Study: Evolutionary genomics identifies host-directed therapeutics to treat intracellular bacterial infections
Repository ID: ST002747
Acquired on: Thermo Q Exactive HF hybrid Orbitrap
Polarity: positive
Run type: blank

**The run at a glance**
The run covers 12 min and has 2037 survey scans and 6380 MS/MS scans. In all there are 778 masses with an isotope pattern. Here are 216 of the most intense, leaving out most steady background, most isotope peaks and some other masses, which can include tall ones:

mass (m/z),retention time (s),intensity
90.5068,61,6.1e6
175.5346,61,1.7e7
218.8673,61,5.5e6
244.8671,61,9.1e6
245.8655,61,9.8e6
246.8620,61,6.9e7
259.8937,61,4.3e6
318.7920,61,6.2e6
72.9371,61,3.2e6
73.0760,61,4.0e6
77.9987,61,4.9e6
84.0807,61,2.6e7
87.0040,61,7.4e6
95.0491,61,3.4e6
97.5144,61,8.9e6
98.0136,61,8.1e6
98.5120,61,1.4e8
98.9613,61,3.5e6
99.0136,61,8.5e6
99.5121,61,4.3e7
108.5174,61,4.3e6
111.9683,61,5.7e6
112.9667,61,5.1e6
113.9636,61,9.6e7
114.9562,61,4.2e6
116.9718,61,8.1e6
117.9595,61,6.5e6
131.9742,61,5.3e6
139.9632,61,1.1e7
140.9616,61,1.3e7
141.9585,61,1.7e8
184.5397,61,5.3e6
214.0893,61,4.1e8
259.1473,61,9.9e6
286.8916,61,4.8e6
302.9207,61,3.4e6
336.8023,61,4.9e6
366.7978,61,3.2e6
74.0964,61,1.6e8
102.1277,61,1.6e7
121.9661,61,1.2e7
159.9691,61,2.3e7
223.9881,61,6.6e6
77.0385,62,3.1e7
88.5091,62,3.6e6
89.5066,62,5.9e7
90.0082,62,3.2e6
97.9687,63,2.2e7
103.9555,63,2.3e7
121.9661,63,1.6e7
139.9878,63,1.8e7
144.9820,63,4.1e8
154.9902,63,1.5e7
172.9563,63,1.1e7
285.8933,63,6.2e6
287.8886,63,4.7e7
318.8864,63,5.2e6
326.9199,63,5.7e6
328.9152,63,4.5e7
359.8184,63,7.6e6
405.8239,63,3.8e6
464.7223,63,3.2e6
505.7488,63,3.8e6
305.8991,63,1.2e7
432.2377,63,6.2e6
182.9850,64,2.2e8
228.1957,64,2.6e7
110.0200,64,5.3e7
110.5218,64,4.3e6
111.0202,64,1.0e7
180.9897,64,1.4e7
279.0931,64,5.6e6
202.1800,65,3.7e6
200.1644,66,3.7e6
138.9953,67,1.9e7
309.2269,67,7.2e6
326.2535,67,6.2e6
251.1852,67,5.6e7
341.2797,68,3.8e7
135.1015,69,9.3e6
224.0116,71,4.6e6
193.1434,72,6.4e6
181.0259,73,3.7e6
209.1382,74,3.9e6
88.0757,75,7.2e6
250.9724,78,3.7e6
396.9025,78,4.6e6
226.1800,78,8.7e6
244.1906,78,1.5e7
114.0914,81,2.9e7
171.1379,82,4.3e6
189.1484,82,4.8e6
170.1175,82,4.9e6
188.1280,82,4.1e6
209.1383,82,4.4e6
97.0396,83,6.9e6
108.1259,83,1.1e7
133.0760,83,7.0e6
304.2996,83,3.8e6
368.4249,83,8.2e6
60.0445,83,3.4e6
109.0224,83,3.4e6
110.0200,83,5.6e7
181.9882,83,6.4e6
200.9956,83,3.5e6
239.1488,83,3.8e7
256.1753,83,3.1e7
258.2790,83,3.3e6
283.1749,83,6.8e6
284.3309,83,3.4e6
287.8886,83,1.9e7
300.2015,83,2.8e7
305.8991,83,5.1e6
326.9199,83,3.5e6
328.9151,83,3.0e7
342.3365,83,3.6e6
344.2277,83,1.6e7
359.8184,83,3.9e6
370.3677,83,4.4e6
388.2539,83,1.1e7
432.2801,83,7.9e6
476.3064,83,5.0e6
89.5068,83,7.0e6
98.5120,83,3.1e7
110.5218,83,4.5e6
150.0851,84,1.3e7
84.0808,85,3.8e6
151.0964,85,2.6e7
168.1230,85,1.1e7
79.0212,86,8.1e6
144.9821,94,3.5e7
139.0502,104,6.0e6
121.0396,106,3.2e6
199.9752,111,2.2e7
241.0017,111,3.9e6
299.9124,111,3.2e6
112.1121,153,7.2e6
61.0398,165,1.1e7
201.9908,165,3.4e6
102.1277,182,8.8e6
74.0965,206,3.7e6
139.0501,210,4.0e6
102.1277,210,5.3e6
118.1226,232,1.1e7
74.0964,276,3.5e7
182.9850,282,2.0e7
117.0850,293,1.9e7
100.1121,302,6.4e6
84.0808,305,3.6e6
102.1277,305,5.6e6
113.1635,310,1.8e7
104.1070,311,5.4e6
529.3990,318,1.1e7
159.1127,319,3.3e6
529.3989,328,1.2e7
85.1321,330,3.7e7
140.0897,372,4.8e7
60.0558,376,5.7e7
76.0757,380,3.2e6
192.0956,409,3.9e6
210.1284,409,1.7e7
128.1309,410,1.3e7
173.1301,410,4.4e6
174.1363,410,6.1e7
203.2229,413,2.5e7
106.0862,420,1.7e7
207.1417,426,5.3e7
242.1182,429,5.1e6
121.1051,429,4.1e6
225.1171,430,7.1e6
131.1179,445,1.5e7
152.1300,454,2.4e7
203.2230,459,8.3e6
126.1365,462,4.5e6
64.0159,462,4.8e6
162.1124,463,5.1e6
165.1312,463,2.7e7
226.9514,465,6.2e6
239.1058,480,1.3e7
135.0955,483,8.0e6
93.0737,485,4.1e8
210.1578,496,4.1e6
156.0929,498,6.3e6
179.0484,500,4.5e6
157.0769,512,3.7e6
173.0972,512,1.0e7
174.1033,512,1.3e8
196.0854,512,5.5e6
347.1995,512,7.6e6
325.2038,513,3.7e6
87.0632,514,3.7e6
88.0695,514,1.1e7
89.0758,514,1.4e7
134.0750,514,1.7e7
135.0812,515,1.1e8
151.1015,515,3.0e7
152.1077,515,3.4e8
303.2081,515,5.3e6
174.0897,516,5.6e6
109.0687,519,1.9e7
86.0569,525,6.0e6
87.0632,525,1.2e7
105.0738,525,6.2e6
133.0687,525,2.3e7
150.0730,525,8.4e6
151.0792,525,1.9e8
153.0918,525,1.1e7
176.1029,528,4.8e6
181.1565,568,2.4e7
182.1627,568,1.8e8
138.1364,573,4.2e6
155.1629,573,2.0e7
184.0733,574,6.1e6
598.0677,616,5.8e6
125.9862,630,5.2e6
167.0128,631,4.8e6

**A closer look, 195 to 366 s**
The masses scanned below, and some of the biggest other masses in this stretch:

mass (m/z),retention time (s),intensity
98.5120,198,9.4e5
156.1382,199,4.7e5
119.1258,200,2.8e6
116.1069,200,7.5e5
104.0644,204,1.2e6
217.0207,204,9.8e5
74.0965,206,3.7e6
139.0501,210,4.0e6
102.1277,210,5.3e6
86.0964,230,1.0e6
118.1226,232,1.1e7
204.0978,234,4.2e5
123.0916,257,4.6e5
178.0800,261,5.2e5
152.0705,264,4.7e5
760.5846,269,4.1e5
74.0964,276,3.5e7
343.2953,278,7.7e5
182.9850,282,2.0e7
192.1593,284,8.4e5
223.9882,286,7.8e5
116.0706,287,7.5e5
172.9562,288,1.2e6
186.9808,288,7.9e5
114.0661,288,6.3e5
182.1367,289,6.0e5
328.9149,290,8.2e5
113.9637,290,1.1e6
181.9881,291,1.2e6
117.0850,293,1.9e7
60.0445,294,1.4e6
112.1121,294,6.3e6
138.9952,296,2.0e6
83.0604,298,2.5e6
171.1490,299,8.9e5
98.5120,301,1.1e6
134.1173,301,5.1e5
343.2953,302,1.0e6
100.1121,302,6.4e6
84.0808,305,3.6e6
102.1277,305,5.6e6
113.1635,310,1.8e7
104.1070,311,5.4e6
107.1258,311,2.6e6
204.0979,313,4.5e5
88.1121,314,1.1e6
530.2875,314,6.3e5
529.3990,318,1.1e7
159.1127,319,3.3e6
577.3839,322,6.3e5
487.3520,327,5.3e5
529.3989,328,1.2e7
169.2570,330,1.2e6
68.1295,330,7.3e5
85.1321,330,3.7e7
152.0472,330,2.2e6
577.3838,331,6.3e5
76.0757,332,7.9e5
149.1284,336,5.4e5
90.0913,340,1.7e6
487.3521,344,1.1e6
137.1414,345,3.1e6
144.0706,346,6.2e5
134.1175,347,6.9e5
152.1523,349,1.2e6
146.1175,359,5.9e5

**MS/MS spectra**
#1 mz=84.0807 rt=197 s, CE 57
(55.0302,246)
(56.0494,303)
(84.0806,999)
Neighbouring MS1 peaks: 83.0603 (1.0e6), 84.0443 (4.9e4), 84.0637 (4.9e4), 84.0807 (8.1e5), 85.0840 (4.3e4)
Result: Ion C5H10N+, likely [M+H]+ of C5H9N; structure open. This scan alone may not settle the call. Estimated probability 0.71.
Peaks:
- 56.0494: C3H6N+ (loss of C2H4)
- 84.0806: precursor
Candidates for C5H9N [M+H]+, with the chance of each:
- Pentanenitrile, CCCCC#N: 29%
- 2-Methylbutyronitrile, CCC(C)C#N: 3%
- not listed: 68%

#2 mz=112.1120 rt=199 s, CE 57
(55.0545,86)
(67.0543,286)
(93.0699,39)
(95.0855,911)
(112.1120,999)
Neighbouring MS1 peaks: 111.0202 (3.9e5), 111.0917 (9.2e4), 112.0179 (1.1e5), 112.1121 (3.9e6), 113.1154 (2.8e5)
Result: Composition C7H14N+; not identified further. Estimated probability 1.00.
Peaks:
- 55.0545: C4H7+ (loss of C3H7N)
- 67.0543: C5H7+ (loss of C2H7N)
- 95.0855: C7H11+ (loss of NH3)
- 112.1120: precursor

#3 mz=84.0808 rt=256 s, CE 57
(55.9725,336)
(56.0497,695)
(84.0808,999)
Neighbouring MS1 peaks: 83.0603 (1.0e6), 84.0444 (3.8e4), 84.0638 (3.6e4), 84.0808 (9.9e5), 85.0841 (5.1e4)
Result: Ion C5H10N+, likely [M+H]+ of C5H9N; structure open. This scan alone may not settle the call. Estimated probability 0.72.
Peaks:
- 56.0497: C3H6N+ (loss of C2H4)
- 84.0808: precursor
Candidates for C5H9N [M+H]+, with the chance of each:
- Pentanenitrile, CCCCC#N: 28%
- 1,2,3,6-Tetrahydropyridine, C1=CCNCC1: 7%
- 2-Methylbutyronitrile, CCC(C)C#N: 4%
- not listed: 61%

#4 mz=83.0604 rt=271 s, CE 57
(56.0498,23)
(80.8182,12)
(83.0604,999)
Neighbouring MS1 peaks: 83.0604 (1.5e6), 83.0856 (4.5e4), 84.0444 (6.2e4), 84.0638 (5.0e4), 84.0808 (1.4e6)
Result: Ion C4H7N2+, likely [M+H]+ of C4H6N2; structure open. This scan alone may not settle the call. Estimated probability 0.70.
Peaks:
- 56.0498: C3H6N+ (loss of HCN)
- 83.0604: precursor
Candidates for C4H6N2 [M+H]+, with the chance of each:
- Fomepizole, Cc1cn[nH]c1: 19%
- 1-Methylimidazole, Cn1ccnc1: 5%
- not listed: 76%

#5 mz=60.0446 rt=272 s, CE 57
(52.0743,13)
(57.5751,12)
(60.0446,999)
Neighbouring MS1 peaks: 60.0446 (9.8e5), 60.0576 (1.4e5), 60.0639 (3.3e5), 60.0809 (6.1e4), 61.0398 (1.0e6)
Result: Composition C2H6NO+; not identified further. Possibly formed in the source.

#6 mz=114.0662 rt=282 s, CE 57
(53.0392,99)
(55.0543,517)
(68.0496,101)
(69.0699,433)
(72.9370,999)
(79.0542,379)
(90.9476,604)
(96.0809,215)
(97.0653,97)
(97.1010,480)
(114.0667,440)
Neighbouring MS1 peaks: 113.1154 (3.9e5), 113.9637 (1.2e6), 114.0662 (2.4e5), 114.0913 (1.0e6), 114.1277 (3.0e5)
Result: Tentative composition C4H8N3O+. The spectrum may be mixed.

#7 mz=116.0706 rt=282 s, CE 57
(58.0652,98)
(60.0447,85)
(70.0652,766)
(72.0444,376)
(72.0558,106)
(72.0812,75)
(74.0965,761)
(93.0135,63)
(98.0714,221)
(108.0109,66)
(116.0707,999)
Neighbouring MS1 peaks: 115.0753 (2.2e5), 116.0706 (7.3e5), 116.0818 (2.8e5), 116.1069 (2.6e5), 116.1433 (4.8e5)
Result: Likely Proline, O=C(O)C1CCCN1 (C5H9NO2, [M+H]+). Estimated probability 0.74. Likely class: Carboxylic acids and derivatives. The spectrum may be mixed.
Peaks:
- 58.0652: C3H8N+ (loss of C2H2O2)
- 60.0447: C2H6NO+ (loss of C3H4O)
- 70.0652: C4H8N+ pyrrolinium (proline/pyrrolidine immonium)
- 72.0444: C3H6NO+ (loss of C2H4O)
- 72.0812: C4H10N+ (loss of CO2)
- 116.0707: precursor
Candidates for C5H9NO2 [M+H]+, with the chance of each:
- Proline, O=C(O)C1CCCN1: 74%
- not listed: 26%

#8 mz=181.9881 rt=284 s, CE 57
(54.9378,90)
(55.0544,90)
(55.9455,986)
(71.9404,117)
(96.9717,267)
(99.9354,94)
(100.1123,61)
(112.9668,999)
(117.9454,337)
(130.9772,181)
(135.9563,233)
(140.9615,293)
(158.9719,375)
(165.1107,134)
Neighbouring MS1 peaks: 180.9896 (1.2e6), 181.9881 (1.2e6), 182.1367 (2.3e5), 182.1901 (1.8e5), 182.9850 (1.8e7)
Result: Reads as inorganic or metal-containing ion. Estimated probability 0.80.

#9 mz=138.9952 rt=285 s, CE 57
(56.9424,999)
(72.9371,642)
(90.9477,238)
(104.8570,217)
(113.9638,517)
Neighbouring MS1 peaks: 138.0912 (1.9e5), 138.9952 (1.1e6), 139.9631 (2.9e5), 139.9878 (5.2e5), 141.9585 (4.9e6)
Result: Reads as inorganic or metal-containing ion. Estimated probability 0.80.

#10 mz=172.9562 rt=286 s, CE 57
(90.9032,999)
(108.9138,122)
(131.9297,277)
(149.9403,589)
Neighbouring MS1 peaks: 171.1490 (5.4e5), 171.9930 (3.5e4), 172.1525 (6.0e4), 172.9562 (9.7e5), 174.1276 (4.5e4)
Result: Reads as inorganic or metal-containing ion. Estimated probability 0.80.

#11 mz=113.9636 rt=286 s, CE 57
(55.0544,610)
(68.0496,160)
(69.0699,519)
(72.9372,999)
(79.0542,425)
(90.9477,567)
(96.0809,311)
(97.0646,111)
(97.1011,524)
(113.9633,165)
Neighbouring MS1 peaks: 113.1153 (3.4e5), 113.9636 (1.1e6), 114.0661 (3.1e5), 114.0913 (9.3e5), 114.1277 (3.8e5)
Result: Likely iron adduct ion: FeC2H4NO+. This scan alone may not settle the call. Estimated probability 0.95. The spectrum may be mixed.

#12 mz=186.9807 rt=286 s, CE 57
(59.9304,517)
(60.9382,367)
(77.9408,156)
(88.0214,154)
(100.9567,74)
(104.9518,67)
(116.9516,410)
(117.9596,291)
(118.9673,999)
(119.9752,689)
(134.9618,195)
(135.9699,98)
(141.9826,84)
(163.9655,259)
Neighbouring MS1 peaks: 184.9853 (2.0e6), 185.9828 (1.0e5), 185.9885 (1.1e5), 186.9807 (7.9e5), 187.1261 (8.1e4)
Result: Reads as inorganic or metal-containing ion. Estimated probability 0.80.

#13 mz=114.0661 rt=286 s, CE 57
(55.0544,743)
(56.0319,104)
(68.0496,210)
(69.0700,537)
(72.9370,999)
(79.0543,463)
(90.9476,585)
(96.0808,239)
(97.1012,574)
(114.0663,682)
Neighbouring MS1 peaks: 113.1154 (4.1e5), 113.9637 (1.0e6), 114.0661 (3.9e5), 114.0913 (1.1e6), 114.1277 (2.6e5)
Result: Tentative composition C4H8N3O+. The spectrum may be mixed.

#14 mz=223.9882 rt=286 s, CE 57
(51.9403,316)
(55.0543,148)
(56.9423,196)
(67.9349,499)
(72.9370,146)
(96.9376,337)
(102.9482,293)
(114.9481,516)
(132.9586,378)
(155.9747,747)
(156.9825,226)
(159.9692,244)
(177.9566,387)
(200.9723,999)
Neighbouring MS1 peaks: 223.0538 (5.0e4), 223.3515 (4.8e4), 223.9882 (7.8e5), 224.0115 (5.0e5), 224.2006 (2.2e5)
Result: Reads as inorganic or metal-containing ion. Estimated probability 0.80.

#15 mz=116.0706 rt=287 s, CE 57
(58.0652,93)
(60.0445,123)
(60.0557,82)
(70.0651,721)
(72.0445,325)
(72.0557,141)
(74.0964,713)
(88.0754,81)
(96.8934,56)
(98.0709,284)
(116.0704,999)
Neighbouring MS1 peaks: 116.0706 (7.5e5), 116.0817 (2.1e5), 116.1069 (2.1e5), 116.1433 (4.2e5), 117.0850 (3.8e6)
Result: Likely Proline, O=C(O)C1CCCN1 (C5H9NO2, [M+H]+). Estimated probability 0.74. Likely class: Carboxylic acids and derivatives. The spectrum may be mixed.
Peaks:
- 58.0652: C3H8N+ (loss of C2H2O2)
- 60.0445: C2H6NO+ (loss of C3H4O)
- 70.0651: C4H8N+ pyrrolinium (proline/pyrrolidine immonium)
- 72.0445: C3H6NO+ (loss of C2H4O)
- 88.0754: C4H10NO+ (loss of CO)
- 116.0704: precursor
Candidates for C5H9NO2 [M+H]+, with the chance of each:
- Proline, O=C(O)C1CCCN1: 74%
- not listed: 26%

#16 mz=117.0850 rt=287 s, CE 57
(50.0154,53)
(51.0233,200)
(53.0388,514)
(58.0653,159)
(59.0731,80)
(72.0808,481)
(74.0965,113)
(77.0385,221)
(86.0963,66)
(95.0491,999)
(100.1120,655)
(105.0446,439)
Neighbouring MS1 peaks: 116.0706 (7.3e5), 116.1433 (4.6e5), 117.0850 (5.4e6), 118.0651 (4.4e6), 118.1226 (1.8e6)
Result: Not annotated.

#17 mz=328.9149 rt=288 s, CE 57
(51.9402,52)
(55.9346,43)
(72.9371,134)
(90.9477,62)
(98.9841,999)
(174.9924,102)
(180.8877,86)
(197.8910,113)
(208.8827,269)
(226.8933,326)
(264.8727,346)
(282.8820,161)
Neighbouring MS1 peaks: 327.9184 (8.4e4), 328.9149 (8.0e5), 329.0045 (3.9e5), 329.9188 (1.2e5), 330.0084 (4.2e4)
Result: Reads as inorganic or metal-containing ion. Estimated probability 0.80.

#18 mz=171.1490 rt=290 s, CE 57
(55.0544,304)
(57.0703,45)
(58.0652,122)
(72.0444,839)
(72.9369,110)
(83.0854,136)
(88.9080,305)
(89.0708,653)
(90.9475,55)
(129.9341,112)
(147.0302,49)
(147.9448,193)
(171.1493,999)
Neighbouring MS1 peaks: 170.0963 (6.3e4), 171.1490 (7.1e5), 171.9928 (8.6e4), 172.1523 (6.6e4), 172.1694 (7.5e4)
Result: Ion C9H19N2O+, likely [M+H]+ of C9H18N2O; structure open. Estimated probability 0.90.
Peaks:
- 55.0544: C4H7+
- 57.0703: C4H9+
- 58.0652: C3H8N+
- 72.0444: C3H6NO+ (loss of C6H13N)
- 83.0854: C6H11+ (loss of C3H8N2O)
- 89.0708: C3H9N2O+ (loss of C6H10)
- 171.1493: precursor
Candidates for C9H18N2O [M+H]+, with the chance of each:
- 3-Cyclohexyl-1,1-dimethylurea, CN(C)C(=O)NC1CCCCC1: 42%
- not listed: 58%

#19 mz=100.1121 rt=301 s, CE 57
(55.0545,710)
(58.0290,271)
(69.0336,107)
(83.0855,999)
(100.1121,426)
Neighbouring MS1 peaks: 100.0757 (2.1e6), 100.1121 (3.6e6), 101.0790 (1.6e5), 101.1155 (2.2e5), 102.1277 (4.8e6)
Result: Composition C6H14N+; not identified further. Estimated probability 1.00.
Peaks:
- 55.0545: C4H7+ (loss of C2H7N)
- 83.0855: C6H11+ (loss of NH3)
- 100.1121: precursor

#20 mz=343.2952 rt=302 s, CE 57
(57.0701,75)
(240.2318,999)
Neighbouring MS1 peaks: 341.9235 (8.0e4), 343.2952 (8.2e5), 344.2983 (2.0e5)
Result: Lauramidopropyl betaine, C19H38N2O3, [M+H]+, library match (level 2). SMILES CCCCCCCCCCCC(=O)NCCC[N+](C)(C)CC(=O)[O-] Branching and double-bond position are not determined by this spectrum. (Organic acids and derivatives / Carboxylic acids and derivatives).
Peaks:
- 57.0701: C4H9+
- 240.2318: C15H30NO+

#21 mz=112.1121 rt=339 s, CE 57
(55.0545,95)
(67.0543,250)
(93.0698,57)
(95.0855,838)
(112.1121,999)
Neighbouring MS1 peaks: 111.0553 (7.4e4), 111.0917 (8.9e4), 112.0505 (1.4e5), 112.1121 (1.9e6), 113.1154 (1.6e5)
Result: Composition C7H14N+; not identified further. Estimated probability 1.00.
Peaks:
- 55.0545: C4H7+ (loss of C3H7N)
- 67.0543: C5H7+ (loss of C2H7N)
- 95.0855: C7H11+ (loss of NH3)
- 112.1121: precursor

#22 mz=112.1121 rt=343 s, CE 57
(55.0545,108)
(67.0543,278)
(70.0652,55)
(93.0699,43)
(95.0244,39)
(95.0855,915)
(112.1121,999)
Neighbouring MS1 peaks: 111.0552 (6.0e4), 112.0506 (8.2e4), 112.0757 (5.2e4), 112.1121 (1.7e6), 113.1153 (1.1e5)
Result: Composition C7H14N+; not identified further. Estimated probability 1.00.
Peaks:
- 55.0545: C4H7+ (loss of C3H7N)
- 67.0543: C5H7+ (loss of C2H7N)
- 70.0652: C4H8N+ (loss of C3H6)
- 95.0855: C7H11+ (loss of NH3)
- 112.1121: precursor

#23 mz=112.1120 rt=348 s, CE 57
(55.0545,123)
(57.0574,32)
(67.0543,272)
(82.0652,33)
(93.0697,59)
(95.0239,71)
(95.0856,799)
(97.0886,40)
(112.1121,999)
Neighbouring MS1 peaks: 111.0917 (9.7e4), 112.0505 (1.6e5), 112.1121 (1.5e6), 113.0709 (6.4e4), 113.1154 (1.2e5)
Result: Composition C7H14N+; not identified further. Estimated probability 1.00.
Peaks:
- 55.0545: C4H7+ (loss of C3H7N)
- 67.0543: C5H7+ (loss of C2H7N)
- 82.0652: C5H8N+ (loss of C2H6)
- 95.0856: C7H11+ (loss of NH3)
- 112.1121: precursor

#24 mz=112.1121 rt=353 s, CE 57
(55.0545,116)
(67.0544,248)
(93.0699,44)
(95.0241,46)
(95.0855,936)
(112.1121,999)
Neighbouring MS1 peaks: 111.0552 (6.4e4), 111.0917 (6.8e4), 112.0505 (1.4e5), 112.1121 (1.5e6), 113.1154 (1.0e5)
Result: Composition C7H14N+; not identified further. Estimated probability 1.00.
Peaks:
- 55.0545: C4H7+ (loss of C3H7N)
- 67.0544: C5H7+ (loss of C2H7N)
- 95.0855: C7H11+ (loss of NH3)
- 112.1121: precursor

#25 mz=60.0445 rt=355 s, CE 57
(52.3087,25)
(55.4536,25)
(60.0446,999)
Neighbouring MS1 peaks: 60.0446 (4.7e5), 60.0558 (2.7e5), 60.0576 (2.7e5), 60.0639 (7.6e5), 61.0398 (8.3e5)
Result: Composition C2H6NO+; not identified further. Possibly formed in the source. The spectrum may be mixed.

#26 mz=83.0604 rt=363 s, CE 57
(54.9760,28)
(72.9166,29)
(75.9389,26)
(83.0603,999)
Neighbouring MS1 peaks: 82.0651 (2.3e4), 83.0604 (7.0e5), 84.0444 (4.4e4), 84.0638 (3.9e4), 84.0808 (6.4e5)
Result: Tentative composition C4H7N2+.

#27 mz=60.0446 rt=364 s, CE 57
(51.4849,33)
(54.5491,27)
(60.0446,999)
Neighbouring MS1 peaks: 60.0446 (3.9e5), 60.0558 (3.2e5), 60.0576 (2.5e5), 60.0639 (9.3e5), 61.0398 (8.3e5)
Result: Composition C2H6NO+; not identified further. Possibly formed in the source. The spectrum may be mixed.

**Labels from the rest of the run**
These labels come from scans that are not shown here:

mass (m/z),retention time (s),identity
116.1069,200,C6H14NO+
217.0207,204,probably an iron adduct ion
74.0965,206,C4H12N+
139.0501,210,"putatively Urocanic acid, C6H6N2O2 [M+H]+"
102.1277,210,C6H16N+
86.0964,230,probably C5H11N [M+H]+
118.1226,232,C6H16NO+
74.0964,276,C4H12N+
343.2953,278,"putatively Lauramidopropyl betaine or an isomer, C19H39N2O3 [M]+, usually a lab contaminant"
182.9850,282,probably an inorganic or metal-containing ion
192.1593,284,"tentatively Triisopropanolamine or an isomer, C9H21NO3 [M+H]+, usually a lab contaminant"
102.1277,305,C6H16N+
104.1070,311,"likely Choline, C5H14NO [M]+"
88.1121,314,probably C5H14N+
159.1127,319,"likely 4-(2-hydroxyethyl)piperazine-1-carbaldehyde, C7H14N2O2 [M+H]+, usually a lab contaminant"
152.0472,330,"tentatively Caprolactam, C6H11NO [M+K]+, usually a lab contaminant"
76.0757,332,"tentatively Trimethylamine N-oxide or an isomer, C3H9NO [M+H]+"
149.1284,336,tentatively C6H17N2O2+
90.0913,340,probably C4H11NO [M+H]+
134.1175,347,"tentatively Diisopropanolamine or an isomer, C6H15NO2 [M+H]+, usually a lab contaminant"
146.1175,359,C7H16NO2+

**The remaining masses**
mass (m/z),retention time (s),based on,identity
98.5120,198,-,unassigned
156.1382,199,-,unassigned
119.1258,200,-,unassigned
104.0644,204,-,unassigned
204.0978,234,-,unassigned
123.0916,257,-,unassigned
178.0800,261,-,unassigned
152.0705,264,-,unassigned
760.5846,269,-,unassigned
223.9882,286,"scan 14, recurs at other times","probably an inorganic or metal-containing ion (perhaps background, or a peak's tail)"
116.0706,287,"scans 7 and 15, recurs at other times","likely Proline, C5H9NO2 [M+H]+ (the spectrum may be mixed) (perhaps background, or a peak's tail)"
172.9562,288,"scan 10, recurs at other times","probably an inorganic or metal-containing ion (perhaps background, or a peak's tail)"
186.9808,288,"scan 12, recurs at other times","probably an inorganic or metal-containing ion (perhaps background, or a peak's tail)"
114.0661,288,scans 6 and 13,tentatively C4H8N3O+ (the spectrum may be mixed)
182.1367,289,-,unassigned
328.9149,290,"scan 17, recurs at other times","probably an inorganic or metal-containing ion (perhaps background, or a peak's tail)"
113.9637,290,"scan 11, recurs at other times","probably an iron adduct ion (perhaps background, or a peak's tail)"
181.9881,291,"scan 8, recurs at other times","probably an inorganic or metal-containing ion (perhaps background, or a peak's tail)"
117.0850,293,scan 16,unassigned
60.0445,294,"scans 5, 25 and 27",probably C2H6NO+
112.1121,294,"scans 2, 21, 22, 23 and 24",C7H14N+
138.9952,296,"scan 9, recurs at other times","probably an inorganic or metal-containing ion (perhaps background, or a peak's tail)"
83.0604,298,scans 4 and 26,probably C4H6N2 [M+H]+
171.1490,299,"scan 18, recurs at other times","probably C9H18N2O [M+H]+ (perhaps background, or a peak's tail)"
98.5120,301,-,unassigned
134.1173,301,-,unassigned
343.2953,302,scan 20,"putatively Lauramidopropyl betaine or an isomer, C19H38N2O3 [M+H]+, usually a lab contaminant"
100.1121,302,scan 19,C6H14N+
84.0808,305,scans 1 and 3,probably C5H9N [M+H]+
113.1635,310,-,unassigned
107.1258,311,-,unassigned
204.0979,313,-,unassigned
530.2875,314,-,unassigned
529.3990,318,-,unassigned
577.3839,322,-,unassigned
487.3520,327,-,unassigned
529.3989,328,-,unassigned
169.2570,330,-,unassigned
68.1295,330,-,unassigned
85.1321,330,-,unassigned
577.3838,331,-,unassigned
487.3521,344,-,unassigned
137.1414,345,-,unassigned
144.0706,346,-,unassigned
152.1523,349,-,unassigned